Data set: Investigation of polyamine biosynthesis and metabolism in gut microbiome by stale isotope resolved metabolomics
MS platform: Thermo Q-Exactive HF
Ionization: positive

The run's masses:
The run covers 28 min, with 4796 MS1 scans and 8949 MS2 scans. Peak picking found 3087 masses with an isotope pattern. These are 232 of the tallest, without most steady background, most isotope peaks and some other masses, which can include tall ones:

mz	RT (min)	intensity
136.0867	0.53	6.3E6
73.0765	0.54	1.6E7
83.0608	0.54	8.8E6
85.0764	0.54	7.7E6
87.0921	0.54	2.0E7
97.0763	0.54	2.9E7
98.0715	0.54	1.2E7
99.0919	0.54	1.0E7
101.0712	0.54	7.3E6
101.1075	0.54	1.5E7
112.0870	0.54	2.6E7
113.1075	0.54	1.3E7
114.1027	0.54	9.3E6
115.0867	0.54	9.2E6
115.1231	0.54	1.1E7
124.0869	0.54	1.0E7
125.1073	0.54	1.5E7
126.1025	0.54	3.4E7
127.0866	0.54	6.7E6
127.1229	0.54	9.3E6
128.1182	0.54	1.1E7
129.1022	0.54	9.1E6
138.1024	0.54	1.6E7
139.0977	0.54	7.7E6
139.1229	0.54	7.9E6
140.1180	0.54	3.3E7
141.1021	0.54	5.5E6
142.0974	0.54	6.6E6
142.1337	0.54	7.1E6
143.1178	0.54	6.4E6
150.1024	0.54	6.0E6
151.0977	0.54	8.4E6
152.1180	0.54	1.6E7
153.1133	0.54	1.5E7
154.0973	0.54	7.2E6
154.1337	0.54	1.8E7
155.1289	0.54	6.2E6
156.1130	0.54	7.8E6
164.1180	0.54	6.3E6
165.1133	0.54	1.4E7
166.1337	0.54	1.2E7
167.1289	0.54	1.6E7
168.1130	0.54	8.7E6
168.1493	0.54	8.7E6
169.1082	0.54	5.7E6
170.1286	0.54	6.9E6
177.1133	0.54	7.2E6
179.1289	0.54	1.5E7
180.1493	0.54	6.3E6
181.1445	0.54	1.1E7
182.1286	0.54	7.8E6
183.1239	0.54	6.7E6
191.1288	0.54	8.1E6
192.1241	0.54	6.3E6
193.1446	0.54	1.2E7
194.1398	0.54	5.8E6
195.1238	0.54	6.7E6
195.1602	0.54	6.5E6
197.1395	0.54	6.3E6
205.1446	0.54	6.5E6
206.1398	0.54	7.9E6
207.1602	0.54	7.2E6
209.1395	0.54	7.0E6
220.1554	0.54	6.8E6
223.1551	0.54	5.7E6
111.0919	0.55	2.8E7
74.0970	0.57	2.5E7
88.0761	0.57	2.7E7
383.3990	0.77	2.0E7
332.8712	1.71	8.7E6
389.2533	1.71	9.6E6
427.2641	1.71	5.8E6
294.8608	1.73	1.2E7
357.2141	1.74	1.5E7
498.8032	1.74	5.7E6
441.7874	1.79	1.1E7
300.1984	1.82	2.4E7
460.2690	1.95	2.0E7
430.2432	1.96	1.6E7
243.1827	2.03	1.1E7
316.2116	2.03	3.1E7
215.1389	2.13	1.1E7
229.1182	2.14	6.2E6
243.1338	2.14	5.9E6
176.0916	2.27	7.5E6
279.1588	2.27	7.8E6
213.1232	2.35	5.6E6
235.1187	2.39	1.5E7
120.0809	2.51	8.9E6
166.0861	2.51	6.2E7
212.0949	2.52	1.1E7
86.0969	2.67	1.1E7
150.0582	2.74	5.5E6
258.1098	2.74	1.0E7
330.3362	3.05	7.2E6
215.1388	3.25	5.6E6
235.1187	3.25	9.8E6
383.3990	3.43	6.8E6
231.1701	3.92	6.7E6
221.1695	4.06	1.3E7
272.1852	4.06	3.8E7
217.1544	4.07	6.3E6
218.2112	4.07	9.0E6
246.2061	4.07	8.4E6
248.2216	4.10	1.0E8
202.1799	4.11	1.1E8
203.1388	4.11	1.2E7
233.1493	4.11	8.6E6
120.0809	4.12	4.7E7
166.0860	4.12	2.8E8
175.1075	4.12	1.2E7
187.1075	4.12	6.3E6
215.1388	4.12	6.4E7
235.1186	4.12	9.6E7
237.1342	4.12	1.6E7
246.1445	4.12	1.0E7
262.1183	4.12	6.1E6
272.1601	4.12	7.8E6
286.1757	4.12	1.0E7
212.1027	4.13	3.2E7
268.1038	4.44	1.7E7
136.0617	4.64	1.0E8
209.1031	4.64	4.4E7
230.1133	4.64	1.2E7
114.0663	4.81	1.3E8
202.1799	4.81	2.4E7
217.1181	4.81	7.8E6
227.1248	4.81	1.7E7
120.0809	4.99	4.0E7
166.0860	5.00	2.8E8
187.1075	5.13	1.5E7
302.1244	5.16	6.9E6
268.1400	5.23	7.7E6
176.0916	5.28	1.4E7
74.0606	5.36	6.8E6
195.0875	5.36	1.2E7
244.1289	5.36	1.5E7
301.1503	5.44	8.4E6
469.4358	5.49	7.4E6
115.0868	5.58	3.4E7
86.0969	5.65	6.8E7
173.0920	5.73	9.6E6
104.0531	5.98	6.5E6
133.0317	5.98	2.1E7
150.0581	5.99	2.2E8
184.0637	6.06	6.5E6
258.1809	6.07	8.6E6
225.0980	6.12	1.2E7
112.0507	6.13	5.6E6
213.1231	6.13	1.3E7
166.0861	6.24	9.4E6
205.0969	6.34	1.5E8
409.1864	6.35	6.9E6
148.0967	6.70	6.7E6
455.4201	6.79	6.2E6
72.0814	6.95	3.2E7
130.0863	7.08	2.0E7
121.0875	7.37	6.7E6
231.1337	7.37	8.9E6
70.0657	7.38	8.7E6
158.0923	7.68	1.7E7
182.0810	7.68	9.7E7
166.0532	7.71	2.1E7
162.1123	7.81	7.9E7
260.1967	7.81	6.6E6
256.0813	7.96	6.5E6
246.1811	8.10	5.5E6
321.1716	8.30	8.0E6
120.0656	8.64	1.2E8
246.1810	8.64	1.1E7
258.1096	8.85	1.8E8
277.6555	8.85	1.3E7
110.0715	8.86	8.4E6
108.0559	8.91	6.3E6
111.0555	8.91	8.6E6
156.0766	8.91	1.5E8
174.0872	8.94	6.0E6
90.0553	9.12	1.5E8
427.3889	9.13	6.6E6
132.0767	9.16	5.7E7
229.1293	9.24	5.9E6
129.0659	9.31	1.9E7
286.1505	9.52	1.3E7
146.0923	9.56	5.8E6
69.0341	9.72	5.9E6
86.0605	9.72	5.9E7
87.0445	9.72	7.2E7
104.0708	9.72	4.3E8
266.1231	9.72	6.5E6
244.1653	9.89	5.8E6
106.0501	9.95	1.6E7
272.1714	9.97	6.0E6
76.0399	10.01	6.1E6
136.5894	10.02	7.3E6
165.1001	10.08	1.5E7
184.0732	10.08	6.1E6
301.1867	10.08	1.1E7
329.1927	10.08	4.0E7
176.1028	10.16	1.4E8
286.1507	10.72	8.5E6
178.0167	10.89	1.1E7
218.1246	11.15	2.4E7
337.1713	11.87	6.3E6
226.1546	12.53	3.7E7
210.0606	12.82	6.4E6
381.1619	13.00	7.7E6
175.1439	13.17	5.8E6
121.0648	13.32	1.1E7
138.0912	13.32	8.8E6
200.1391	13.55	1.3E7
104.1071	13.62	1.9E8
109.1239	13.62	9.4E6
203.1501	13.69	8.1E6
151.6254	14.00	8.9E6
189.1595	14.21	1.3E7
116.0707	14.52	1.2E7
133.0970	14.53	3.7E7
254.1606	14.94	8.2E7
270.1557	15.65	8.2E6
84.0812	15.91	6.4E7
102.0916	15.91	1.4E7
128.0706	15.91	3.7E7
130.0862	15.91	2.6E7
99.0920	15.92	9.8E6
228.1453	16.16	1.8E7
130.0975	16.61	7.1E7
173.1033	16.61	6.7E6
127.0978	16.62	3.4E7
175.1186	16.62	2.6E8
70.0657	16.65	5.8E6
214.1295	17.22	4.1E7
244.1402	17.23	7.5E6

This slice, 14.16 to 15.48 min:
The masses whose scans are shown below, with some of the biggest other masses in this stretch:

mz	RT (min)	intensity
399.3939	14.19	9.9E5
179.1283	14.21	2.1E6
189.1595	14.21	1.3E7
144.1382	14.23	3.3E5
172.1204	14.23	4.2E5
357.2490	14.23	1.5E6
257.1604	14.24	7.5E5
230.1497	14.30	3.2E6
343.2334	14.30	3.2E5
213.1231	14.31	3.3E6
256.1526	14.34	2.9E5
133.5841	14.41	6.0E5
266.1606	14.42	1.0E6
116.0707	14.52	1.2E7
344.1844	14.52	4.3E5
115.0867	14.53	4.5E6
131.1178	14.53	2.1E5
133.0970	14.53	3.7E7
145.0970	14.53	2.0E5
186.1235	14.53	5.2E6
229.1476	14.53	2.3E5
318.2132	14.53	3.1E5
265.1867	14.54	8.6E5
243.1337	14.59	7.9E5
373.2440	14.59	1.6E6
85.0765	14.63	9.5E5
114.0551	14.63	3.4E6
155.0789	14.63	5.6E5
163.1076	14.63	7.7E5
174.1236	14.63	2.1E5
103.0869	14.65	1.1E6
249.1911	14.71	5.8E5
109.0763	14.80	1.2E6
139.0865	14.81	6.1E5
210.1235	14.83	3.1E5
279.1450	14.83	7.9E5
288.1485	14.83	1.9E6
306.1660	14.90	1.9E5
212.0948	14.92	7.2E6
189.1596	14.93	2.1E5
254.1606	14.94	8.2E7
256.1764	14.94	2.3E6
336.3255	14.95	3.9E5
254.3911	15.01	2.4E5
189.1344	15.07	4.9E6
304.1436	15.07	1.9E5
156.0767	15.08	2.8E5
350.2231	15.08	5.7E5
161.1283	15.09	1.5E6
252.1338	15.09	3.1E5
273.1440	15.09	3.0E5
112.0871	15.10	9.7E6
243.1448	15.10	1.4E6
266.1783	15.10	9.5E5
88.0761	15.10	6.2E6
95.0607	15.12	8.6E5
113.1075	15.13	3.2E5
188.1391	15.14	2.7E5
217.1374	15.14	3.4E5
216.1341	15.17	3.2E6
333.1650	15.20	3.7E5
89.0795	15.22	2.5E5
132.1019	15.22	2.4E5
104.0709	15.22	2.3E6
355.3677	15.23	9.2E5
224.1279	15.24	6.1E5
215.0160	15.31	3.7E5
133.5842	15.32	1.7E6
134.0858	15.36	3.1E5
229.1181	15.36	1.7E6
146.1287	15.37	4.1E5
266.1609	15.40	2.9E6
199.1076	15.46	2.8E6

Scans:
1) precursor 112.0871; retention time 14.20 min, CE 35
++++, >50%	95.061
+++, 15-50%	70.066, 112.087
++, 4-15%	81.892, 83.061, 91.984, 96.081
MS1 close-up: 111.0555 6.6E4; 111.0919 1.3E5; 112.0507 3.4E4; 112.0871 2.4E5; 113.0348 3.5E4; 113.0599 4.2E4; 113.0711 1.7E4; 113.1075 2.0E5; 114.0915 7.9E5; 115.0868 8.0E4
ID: Likely formula C5H9N3 ([M+H]+, ion C5H10N3+). (p = 0.99).
Peak formulas, by exact mass: 112.087: C5H10N3+ precursor; 95.061: C5H7N2+ loss of NH3; 83.061: C4H7N2+ loss of CH3N; 70.066: C4H8N+ loss of CH2N2
Structure candidates for C5H9N3 [M+H]+, most likely first: Histamine, NCCc1c[nH]cn1 0.40; other 0.60

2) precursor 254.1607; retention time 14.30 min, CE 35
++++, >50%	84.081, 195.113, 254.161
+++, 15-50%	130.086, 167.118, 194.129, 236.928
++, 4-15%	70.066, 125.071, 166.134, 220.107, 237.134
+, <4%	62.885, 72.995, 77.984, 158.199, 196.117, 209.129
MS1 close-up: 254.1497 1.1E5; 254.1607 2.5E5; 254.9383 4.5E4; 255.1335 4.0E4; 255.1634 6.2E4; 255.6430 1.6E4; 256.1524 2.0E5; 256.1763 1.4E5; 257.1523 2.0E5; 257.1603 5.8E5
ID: Likely formula C11H19N5O2 ([M+H]+, ion C11H20N5O2+). (p = 0.90). Class: Carboxylic acids and derivatives.
Peak formulas, by exact mass: 254.161: C11H20N5O2+ precursor; 195.113: C10H15N2O2+ loss of CH5N3; 194.129: C10H16N3O+ loss of CH4N2O; 167.118: C9H15N2O+ loss of C2H5N3O; 166.134: C9H16N3+ loss of C2H4N2O2; 130.086: C6H12NO2+; 125.071: C6H9N2O+; 84.081: C5H10N+; 70.066: C4H8N+
Structure candidates for C11H19N5O2 [M+H]+, most likely first: Verpacamide A, NC(N)=NCCCC1NC(=O)C2CCCN2C1=O 0.18; other 0.82

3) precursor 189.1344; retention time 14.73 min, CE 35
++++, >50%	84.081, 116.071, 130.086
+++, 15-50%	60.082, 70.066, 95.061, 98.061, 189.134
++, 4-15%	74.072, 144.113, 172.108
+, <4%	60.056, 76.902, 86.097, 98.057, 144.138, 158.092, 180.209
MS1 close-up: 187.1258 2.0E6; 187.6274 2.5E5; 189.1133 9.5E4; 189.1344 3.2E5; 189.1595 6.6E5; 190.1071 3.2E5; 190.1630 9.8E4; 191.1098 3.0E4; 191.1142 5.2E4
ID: Ion formula C7H17N4O2+; adduct and structure open. (p = 1.00). Class: Carboxylic acids and derivatives.
Peak formulas, by exact mass: 189.134: C7H17N4O2+ precursor; 172.108: C7H14N3O2+ loss of NH3; 144.113: C6H14N3O+ loss of CH3NO; 130.086: C6H12NO2+ loss of CH5N3; 116.071: C5H10NO2+ loss of C2H7N3; 98.061: C5H8NO+ loss of C2H9N3O; 95.061: C5H7N2+; 84.081: C5H10N+; 70.066: C4H8N+; 60.082: C3H10N+

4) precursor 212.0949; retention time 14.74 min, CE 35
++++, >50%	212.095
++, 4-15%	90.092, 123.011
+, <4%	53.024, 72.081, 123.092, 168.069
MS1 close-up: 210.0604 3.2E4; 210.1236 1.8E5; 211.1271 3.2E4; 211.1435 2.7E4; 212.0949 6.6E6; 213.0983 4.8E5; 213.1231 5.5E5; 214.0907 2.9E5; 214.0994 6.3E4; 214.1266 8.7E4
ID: Ion formula C7H18NO4S+; adduct and structure open. (p = 1.00). Class: Organic sulfonic acids and derivatives.
Peak formulas, by exact mass: 212.095: C7H18NO4S+ precursor; 168.069: C5H14NO3S+ loss of C2H4O; 123.011: C3H7O3S+ loss of C4H11NO; 90.092: C4H12NO+; 72.081: C4H10N+

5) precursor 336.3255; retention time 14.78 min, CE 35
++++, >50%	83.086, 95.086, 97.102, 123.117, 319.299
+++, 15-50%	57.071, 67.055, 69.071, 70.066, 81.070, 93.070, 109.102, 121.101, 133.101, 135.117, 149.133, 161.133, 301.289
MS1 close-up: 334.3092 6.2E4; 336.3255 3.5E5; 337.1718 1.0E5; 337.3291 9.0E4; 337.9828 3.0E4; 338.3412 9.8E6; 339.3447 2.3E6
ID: Ion formula C22H42NO+; adduct and structure open. (p = 0.96).
Peak formulas, by exact mass: 301.289: C22H37+ loss of H2O + NH3; 161.133: C12H17+; 149.133: C11H17+; 135.117: C10H15+; 133.101: C10H13+; 123.117: C9H15+; 121.101: C9H13+; 109.102: C8H13+; 97.102: C7H13+; 95.086: C7H11+; 93.070: C7H9+; 83.086: C6H11+; 81.070: C6H9+; 70.066: C4H8N+; 69.071: C5H9+; 67.055: C5H7+; 57.071: C4H9+

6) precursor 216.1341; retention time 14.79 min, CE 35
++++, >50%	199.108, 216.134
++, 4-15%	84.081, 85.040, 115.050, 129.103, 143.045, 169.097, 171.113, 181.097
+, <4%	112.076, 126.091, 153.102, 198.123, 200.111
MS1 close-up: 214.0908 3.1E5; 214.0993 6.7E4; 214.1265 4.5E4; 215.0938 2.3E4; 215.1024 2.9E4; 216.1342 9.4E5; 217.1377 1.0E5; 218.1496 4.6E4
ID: Ion formula C9H18N3O3+; adduct and structure open. (p = 0.99). Class: Carboxylic acids and derivatives.
Peak formulas, by exact mass: 216.134: C9H18N3O3+ precursor; 199.108: C9H15N2O3+ loss of NH3; 181.097: C9H13N2O2+ loss of H2O + NH3; 171.113: C8H15N2O2+ loss of CH3NO; 169.097: C8H13N2O2+ loss of CH5NO; 143.045: C5H7N2O3+ loss of C4H11N; 129.103: C6H13N2O+ loss of C3H5NO2; 115.050: C4H7N2O2+; 85.040: C3H5N2O+; 84.081: C5H10N+

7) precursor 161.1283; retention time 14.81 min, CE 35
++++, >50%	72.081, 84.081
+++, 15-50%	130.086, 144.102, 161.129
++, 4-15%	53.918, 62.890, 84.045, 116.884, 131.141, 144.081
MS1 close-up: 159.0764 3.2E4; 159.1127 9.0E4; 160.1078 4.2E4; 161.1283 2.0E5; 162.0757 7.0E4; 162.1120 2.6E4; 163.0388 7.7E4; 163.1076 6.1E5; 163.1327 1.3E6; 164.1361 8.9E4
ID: Ion formula C7H17N2O2+; adduct and structure open. (p = 1.00). Class: Carboxylic acids and derivatives.
Peak formulas, by exact mass: 161.129: C7H17N2O2+ precursor; 144.102: C7H14NO2+ loss of NH3; 130.086: C6H12NO2+ loss of CH5N; 84.081: C5H10N+ loss of C2H7NO2; 84.045: C4H6NO+; 72.081: C4H10N+ loss of C3H7NO2

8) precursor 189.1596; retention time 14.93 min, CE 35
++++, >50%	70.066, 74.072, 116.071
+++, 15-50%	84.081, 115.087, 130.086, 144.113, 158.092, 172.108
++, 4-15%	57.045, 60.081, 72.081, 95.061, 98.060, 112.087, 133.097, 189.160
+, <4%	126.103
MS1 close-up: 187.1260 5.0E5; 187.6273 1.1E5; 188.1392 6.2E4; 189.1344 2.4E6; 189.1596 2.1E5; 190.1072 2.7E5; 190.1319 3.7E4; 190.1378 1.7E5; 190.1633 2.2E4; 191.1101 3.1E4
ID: Ion formula C9H21N2O2+; adduct and structure open. (p = 0.99). Class: Carboxylic acids and derivatives.
Peak formulas, by exact mass: 189.160: C9H21N2O2+ precursor; 133.097: C5H13N2O2+ loss of C4H8; 130.086: C6H12NO2+ loss of C3H9N; 116.071: C5H10NO2+ loss of C4H11N; 115.087: C5H11N2O+ loss of C4H10O; 98.060: C5H8NO+; 95.061: C5H7N2+; 84.081: C5H10N+; 72.081: C4H10N+; 70.066: C4H8N+; 60.081: C3H10N+; 57.045: C2H5N2+

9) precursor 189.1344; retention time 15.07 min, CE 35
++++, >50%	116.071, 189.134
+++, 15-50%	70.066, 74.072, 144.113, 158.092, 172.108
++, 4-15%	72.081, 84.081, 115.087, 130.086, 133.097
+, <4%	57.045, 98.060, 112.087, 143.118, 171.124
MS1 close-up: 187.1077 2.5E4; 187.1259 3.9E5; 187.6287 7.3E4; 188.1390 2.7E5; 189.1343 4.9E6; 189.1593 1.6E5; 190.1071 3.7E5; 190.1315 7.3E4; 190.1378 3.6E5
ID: Targinine, C7H16N4O2, [M+H]+, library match (level 2). SMILES CNC(=N)NCCCC(N)C(=O)O. Compound class: Carboxylic acids and derivatives.
Peak formulas, by exact mass: 189.134: C7H17N4O2+ precursor; 172.108: C7H14N3O2+ loss of NH3; 171.124: C7H15N4O+ loss of H2O; 158.092: C6H12N3O2+ loss of CH5N; 144.113: C6H14N3O+ loss of CH3NO; 133.097: C5H13N2O2+ (piece *NCCCC(N)C(=O)O); 116.071: C5H10NO2+ (piece *CCCC(N)C(=O)O); 115.087: C5H11N2O+ loss of C2H6N2O; 112.087: C5H10N3+ loss of C2H7NO2; 72.081: C4H10N+; 70.066: C4H8N+; 57.045: C2H5N2+

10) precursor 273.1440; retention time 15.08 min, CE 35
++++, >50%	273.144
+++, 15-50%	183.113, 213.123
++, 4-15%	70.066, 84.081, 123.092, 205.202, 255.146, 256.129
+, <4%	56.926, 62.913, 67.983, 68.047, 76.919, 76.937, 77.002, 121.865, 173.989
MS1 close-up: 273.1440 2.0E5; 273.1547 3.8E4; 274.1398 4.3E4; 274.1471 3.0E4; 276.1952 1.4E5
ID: Ion formula C12H21N2O5+; adduct and structure open. A better scan would help confirm this. (p = 0.92).
Peak formulas, by exact mass: 273.144: C12H21N2O5+ precursor; 213.123: C10H17N2O3+ loss of C2H4O2; 183.113: C9H15N2O2+ loss of C3H6O3; 123.092: C7H11N2+; 84.081: C5H10N+; 70.066: C4H8N+

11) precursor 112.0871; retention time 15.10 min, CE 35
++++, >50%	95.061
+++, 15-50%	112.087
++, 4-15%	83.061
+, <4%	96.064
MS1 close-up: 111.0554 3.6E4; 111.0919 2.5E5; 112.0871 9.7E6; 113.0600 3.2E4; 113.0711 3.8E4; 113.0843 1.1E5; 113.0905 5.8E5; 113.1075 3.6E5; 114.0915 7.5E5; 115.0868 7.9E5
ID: [M+H]+ of C5H9N3: Histamine, NCCc1c[nH]cn1. (p = 0.97). Class: Organonitrogen compounds.
Peak formulas, by exact mass: 112.087: C5H10N3+ precursor; 95.061: C5H7N2+ loss of NH3; 83.061: C4H7N2+ loss of CH3N
Structure candidates for C5H9N3 [M+H]+, most likely first: Histamine, NCCc1c[nH]cn1 0.97; other 0.03

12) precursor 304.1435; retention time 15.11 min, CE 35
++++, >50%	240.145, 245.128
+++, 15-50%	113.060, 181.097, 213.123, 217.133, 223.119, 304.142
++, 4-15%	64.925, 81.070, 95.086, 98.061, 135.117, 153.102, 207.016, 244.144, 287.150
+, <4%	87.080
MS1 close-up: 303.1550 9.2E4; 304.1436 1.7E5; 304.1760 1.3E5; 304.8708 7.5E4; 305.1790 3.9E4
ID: Low-mass fragments fit 135.117 C10H15+, 113.060 C6H9O2+, 98.061 C5H8NO+. No formula scored well. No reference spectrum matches. The spectrum may be mixed.

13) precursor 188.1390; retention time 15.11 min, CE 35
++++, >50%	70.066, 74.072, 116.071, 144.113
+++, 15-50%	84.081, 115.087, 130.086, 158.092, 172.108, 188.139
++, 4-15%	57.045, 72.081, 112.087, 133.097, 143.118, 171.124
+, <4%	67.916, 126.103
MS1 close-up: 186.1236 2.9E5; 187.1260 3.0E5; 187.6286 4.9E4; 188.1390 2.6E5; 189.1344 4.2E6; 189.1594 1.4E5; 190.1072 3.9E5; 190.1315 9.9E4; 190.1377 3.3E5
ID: Likely formula C8H17N3O2 ([M+H]+, ion C8H18N3O2+). (p = 0.95).
Peak formulas, by exact mass: 188.139: C8H18N3O2+ precursor; 172.108: C7H14N3O2+ loss of CH4; 158.092: C6H12N3O2+ loss of C2H6; 144.113: C6H14N3O+ loss of C2H4O; 143.118: C7H15N2O+ loss of CH3NO; 133.097: C5H13N2O2+ loss of C3H5N; 130.086: C6H12NO2+ loss of C2H6N2; 116.071: C5H10NO2+ loss of C3H8N2; 115.087: C5H11N2O+ loss of C3H7NO; 112.087: C5H10N3+ loss of C3H8O2; 84.081: C5H10N+; 72.081: C4H10N+; 70.066: C4H8N+; 57.045: C2H5N2+

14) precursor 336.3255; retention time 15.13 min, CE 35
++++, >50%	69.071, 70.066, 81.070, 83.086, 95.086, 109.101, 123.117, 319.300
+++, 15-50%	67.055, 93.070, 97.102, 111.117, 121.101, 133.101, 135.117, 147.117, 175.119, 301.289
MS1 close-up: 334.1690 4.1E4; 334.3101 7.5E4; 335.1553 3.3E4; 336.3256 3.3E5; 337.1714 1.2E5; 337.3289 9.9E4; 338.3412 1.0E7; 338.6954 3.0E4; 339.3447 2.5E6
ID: Tentatively the lipid FA 22:2 amide (C22H41NO, [M+H]+). (p = 0.55).
Peak formulas, by exact mass: 319.300: C22H39O+ loss of NH3; 301.289: C22H37+ loss of H2O + NH3; 147.117: C11H15+; 135.117: C10H15+; 133.101: C10H13+; 123.117: C9H15+; 121.101: C9H13+; 111.117: C8H15+; 109.101: C8H13+; 97.102: C7H13+; 95.086: C7H11+; 93.070: C7H9+; 83.086: C6H11+; 81.070: C6H9+; 70.066: C4H8N+; 69.071: C5H9+; 67.055: C5H7+

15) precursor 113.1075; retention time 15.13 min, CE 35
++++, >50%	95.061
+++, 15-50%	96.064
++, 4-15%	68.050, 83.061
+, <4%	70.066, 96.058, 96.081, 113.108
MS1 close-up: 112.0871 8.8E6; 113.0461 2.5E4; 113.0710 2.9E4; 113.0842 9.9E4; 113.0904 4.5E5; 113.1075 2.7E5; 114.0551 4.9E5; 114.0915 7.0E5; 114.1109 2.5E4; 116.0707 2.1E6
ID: Likely formula C6H12N2 ([M+H]+, ion C6H13N2+). Much of the strong signal is not assigned to this ion. The spectrum may be mixed.

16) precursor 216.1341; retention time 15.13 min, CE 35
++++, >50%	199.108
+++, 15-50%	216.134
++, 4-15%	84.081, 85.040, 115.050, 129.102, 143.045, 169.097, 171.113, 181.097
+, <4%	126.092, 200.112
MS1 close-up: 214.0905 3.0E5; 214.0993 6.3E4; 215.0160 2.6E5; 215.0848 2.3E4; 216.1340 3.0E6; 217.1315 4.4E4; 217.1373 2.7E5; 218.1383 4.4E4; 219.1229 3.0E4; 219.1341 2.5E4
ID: Ion formula C9H18N3O3+; adduct and structure open. (p = 0.99). Class: Carboxylic acids and derivatives.
Peak formulas, by exact mass: 216.134: C9H18N3O3+ precursor; 199.108: C9H15N2O3+ loss of NH3; 181.097: C9H13N2O2+ loss of H2O + NH3; 171.113: C8H15N2O2+ loss of CH3NO; 169.097: C8H13N2O2+ loss of CH5NO; 143.045: C5H7N2O3+ loss of C4H11N; 129.102: C6H13N2O+ loss of C3H5NO2; 115.050: C4H7N2O2+; 85.040: C3H5N2O+; 84.081: C5H10N+

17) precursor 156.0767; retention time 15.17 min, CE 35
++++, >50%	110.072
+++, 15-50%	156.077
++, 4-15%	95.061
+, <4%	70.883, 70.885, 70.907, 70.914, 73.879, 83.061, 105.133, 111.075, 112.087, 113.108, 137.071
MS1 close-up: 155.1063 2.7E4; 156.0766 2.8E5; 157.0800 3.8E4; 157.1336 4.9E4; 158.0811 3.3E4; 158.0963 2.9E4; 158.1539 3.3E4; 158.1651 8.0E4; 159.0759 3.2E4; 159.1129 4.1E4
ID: [M+H]+ of C6H9N3O2, probably histidine, NC(Cc1c[nH]cn1)C(=O)O. (p = 0.89). Class: Carboxylic acids and derivatives.
Peak formulas, by exact mass: 156.077: C6H10N3O2+ precursor; 110.072: C5H8N3+ histidine immonium; 95.061: C5H7N2+ loss of CH3NO2
Structure candidates for C6H9N3O2 [M+H]+, most likely first: histidine, NC(Cc1c[nH]cn1)C(=O)O 0.89; other 0.11

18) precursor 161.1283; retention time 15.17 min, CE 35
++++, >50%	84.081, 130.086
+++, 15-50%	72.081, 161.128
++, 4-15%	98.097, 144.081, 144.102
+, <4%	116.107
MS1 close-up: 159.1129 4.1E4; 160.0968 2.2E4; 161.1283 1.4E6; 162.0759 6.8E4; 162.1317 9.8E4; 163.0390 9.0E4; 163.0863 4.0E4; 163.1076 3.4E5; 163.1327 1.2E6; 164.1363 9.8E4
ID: Putatively N-Methyllysine (C7H16N2O2, [M+H]+): C(N)(CCCCNC)C(=O)O. Class: Carboxylic acids and derivatives.
Peak formulas, by exact mass: 161.128: C7H17N2O2+ precursor; 144.102: C7H14NO2+ loss of NH3; 130.086: C6H12NO2+ loss of CH5N; 116.107: C6H14NO+ loss of CH3NO; 98.097: C6H12N+ loss of CH5NO2; 84.081: C5H10N+ loss of C2H7NO2

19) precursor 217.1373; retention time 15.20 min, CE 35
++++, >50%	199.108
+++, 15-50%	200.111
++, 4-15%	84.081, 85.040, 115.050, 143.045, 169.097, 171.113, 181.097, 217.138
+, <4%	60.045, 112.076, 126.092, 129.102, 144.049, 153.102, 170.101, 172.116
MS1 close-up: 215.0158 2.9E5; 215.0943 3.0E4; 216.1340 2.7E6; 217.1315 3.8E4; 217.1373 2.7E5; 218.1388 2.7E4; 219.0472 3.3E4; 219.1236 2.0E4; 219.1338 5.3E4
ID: Ion formula C9H18N3O3+; adduct and structure open. What was isolated is the M+1 isotope of that ion. (p = 0.97)

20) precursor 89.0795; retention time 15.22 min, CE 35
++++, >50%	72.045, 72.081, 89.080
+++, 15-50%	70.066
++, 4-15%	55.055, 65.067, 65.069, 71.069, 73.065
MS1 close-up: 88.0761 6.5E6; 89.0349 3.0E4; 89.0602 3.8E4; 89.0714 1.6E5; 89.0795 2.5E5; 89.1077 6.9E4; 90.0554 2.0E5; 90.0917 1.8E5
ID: No formula scored well. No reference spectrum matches. The spectrum may be mixed.

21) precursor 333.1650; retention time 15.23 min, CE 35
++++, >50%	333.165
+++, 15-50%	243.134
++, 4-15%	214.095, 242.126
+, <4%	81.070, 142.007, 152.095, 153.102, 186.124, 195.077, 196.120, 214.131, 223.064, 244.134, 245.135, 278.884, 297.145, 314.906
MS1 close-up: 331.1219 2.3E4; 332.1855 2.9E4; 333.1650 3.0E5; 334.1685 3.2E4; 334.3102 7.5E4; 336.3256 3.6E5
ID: Tentative formulas, best first: C14H25N2O7+, score 0.41. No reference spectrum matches.

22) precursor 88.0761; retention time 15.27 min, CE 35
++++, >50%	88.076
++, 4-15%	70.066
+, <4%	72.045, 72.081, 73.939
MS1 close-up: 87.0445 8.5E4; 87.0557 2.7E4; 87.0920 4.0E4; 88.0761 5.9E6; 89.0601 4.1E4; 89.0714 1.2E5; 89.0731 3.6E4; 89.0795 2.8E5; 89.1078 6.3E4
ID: Likely formula C4H9NO ([M+H]+, ion C4H10NO+). (p = 0.83).
Peak formulas, by exact mass: 88.076: C4H10NO+ precursor; 72.045: C3H6NO+ loss of CH4; 70.066: C4H8N+ loss of H2O

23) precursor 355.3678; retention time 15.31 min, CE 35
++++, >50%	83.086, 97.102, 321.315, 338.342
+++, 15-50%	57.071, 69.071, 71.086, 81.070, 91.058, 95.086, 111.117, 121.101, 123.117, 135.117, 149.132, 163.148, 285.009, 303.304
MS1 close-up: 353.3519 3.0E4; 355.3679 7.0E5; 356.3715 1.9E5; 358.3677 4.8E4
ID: Likely formula C22H43NO ([M+NH4]+, ion C22H47N2O+). (p = 0.81).
Peak formulas, by exact mass: 338.342: C22H44NO+ loss of NH3; 163.148: C12H19+; 149.132: C11H17+; 135.117: C10H15+; 123.117: C9H15+; 121.101: C9H13+; 111.117: C8H15+; 97.102: C7H13+; 95.086: C7H11+; 83.086: C6H11+; 81.070: C6H9+; 71.086: C5H11+; 69.071: C5H9+; 57.071: C4H9+

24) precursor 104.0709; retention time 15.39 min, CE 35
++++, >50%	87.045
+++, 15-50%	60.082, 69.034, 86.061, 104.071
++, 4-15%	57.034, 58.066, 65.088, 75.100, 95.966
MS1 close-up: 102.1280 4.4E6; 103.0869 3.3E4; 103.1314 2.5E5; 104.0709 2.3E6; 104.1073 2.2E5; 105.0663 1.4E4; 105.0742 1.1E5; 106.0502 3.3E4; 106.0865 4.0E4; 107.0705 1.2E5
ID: Likely formula C4H9NO2 ([M+H]+, ion C4H10NO2+). (p = 0.93).
Peak formulas, by exact mass: 104.071: C4H10NO2+ precursor; 87.045: C4H7O2+ loss of NH3; 86.061: C4H8NO+ loss of H2O; 69.034: C4H5O+ loss of H2O + NH3; 60.082: C3H10N+ loss of CO2; 58.066: C3H8N+ loss of CH2O2; 57.034: C3H5O+ loss of CH5NO
Structure candidates for C4H9NO2 [M+H]+, most likely first: gamma-Aminobutyric acid, NCCCC(=O)O 0.36; other 0.64

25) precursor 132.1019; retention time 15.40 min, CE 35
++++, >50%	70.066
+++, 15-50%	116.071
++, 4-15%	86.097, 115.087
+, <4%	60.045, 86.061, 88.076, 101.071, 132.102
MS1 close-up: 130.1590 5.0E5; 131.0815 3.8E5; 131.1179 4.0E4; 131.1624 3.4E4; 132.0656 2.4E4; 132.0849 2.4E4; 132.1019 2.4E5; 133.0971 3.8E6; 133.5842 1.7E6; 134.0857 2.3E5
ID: Likely formula C6H13NO2 ([M+H]+, ion C6H14NO2+). (p = 0.96).
Peak formulas, by exact mass: 132.102: C6H14NO2+ precursor; 116.071: C5H10NO2+ loss of CH4; 86.097: C5H12N+ loss of CH2O2; 70.066: C4H8N+ loss of C2H6O2
Structure candidates for C6H13NO2 [M+H]+, most likely first: Leucine, CC(C)CC(N)C(=O)O 0.13; other 0.87

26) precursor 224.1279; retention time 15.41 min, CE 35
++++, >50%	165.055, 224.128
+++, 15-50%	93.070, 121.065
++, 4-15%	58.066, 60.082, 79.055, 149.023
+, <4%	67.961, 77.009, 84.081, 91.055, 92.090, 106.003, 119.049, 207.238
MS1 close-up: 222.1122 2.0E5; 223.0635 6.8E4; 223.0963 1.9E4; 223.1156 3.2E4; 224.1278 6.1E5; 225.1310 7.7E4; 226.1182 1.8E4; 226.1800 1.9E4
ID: Ion formula C12H18NO3+; adduct and structure open. (p = 1.00).
Peak formulas, by exact mass: 224.128: C12H18NO3+ precursor; 165.055: C9H9O3+ loss of C3H9N; 121.065: C8H9O+; 119.049: C8H7O+; 93.070: C7H9+; 91.055: C7H7+; 84.081: C5H10N+; 79.055: C6H7+; 60.082: C3H10N+; 58.066: C3H8N+

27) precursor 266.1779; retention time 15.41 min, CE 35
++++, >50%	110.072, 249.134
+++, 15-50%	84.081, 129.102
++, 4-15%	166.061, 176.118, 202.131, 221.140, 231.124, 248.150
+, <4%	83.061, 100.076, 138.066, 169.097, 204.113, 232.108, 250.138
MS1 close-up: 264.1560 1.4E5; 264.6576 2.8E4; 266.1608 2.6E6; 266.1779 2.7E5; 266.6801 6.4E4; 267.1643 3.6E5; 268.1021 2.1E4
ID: No formula scored well. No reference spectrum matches. The spectrum may be mixed.

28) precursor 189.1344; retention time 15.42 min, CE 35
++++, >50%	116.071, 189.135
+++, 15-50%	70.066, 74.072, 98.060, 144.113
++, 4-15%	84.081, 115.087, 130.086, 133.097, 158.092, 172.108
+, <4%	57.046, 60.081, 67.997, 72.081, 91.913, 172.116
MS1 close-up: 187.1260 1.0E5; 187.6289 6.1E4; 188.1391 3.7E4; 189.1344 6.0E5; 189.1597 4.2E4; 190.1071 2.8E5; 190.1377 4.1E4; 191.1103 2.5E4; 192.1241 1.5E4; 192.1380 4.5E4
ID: Neutral formula C7H16N4O2 ([M+H]+); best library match Targinine, SMILES CNC(=N)NCCCC(N)C(=O)O. Compound class: Organic acids and derivatives / Carboxylic acids and derivatives.
Peak formulas, by exact mass: 189.135: C7H17N4O2+ precursor; 172.108: C7H14N3O2+ loss of NH3; 158.092: C6H12N3O2+ loss of CH5N; 144.113: C6H14N3O+ loss of CH3NO; 133.097: C5H13N2O2+ (piece *NCCCC(N)C(=O)O); 116.071: C5H10NO2+ (piece *CCCC(N)C(=O)O); 115.087: C5H11N2O+ loss of C2H6N2O; 72.081: C4H10N+; 70.066: C4H8N+; 57.046: C2H5N2+

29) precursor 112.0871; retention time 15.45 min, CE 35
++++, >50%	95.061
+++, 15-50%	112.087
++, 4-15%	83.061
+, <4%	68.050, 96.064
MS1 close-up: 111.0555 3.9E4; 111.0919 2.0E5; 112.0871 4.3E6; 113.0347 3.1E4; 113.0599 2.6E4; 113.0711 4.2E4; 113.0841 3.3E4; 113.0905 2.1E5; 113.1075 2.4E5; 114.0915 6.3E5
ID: [M+H]+ of C5H9N3: Histamine, NCCc1c[nH]cn1. (p = 0.97). Class: Organonitrogen compounds.
Peak formulas, by exact mass: 112.087: C5H10N3+ precursor; 95.061: C5H7N2+ loss of NH3; 83.061: C4H7N2+ loss of CH3N
Structure candidates for C5H9N3 [M+H]+, most likely first: Histamine, NCCc1c[nH]cn1 0.97; other 0.03

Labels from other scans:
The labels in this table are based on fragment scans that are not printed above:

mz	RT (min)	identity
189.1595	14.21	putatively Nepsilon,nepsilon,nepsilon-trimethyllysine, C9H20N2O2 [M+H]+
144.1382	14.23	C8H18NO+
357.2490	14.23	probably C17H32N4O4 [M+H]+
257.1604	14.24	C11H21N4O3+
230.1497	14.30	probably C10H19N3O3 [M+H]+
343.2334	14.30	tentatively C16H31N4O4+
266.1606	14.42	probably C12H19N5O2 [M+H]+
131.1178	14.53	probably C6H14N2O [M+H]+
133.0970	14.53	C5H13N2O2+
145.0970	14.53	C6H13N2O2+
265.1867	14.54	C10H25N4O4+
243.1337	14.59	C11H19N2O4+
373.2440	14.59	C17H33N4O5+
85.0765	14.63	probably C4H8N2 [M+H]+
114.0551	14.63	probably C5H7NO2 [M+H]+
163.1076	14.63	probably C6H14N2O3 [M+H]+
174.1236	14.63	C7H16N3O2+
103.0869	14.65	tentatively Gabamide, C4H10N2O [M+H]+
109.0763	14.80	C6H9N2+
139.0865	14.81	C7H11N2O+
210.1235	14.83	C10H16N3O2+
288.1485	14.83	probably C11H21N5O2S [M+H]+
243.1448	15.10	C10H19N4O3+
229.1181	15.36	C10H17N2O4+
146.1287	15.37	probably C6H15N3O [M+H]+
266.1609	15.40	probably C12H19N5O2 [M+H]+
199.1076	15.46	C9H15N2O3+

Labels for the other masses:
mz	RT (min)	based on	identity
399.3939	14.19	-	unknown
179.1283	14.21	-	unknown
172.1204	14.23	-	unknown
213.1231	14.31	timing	probably [M+H-NH3]+ of the molecule that gives 230.1497 (C10H19N3O3)
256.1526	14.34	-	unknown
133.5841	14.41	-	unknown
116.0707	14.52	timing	probably [M+H-NH3]+ of the molecule that gives 133.0970 (C5H12N2O2)
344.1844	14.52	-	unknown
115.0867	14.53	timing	probably [M+H-H2O]+ of the molecule that gives 133.0970 (C5H12N2O2)
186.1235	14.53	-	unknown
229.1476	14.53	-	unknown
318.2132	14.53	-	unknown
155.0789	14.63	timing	probably [M+Na]+ of the molecule that gives 133.0970 (C5H12N2O2)
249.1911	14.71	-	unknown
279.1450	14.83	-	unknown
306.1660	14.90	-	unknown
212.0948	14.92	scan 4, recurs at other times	C7H18NO4S+ (perhaps background, or a peak's tail)
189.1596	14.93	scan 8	C9H21N2O2+
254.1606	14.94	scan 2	probably C11H19N5O2 [M+H]+
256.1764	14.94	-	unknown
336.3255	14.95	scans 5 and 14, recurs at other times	tentatively FA 22:2 amide, C22H41NO [M+H]+, usually a lab contaminant (perhaps background, or a peak's tail)
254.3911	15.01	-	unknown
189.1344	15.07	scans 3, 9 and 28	putatively Targinine, C7H16N4O2 [M+H]+
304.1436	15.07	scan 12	unknown
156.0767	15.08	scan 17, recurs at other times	likely histidine, C6H9N3O2 [M+H]+ (perhaps background, or a peak's tail)
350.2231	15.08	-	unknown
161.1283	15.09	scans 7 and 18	putatively N-Methyllysine, C7H16N2O2 [M+H]+
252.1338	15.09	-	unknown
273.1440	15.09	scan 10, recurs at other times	probably C12H21N2O5+ (perhaps background, or a peak's tail)
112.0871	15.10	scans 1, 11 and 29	Histamine, C5H9N3 [M+H]+
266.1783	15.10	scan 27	unknown
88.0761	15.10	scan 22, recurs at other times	probably C4H9NO [M+H]+ (perhaps background, or a peak's tail)
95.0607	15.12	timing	probably [M+H-NH3]+ of the molecule that gives 112.0871 (Histamine)
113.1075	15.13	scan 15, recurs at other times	probably C6H12N2 [M+H]+ (the spectrum may be mixed) (perhaps background, or a peak's tail)
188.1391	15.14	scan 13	probably C8H17N3O2 [M+H]+
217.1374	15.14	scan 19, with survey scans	probably an isotope peak of 216.1341
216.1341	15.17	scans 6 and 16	C9H18N3O3+
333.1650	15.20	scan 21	unknown
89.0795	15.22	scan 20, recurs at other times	unknown (perhaps background, or a peak's tail)
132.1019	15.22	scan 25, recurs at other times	probably C6H13NO2 [M+H]+ (perhaps background, or a peak's tail)
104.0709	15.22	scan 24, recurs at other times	probably C4H9NO2 [M+H]+ (perhaps background, or a peak's tail)
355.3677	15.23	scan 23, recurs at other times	probably C22H43NO [M+NH4]+ (perhaps background, or a peak's tail)
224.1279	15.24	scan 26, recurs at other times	C12H18NO3+ (perhaps background, or a peak's tail)
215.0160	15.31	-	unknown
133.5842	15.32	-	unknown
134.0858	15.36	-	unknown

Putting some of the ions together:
- At 14.30 min, 2 masses probably come from one molecule, C10H19N3O3: 230.1497 [M+H]+ and 213.1231 [M+H-NH3]+.
- At 14.53 min, 4 masses probably come from one molecule, C5H12N2O2: 133.0970 [M+H]+, 155.0789 [M+Na]+, 115.0867 [M+H-H2O]+ and 116.0707 [M+H-NH3]+.
- At 15.10 min, 2 masses probably come from one molecule, Histamine (C5H9N3): 112.0871 [M+H]+ and 95.0607 [M+H-NH3]+.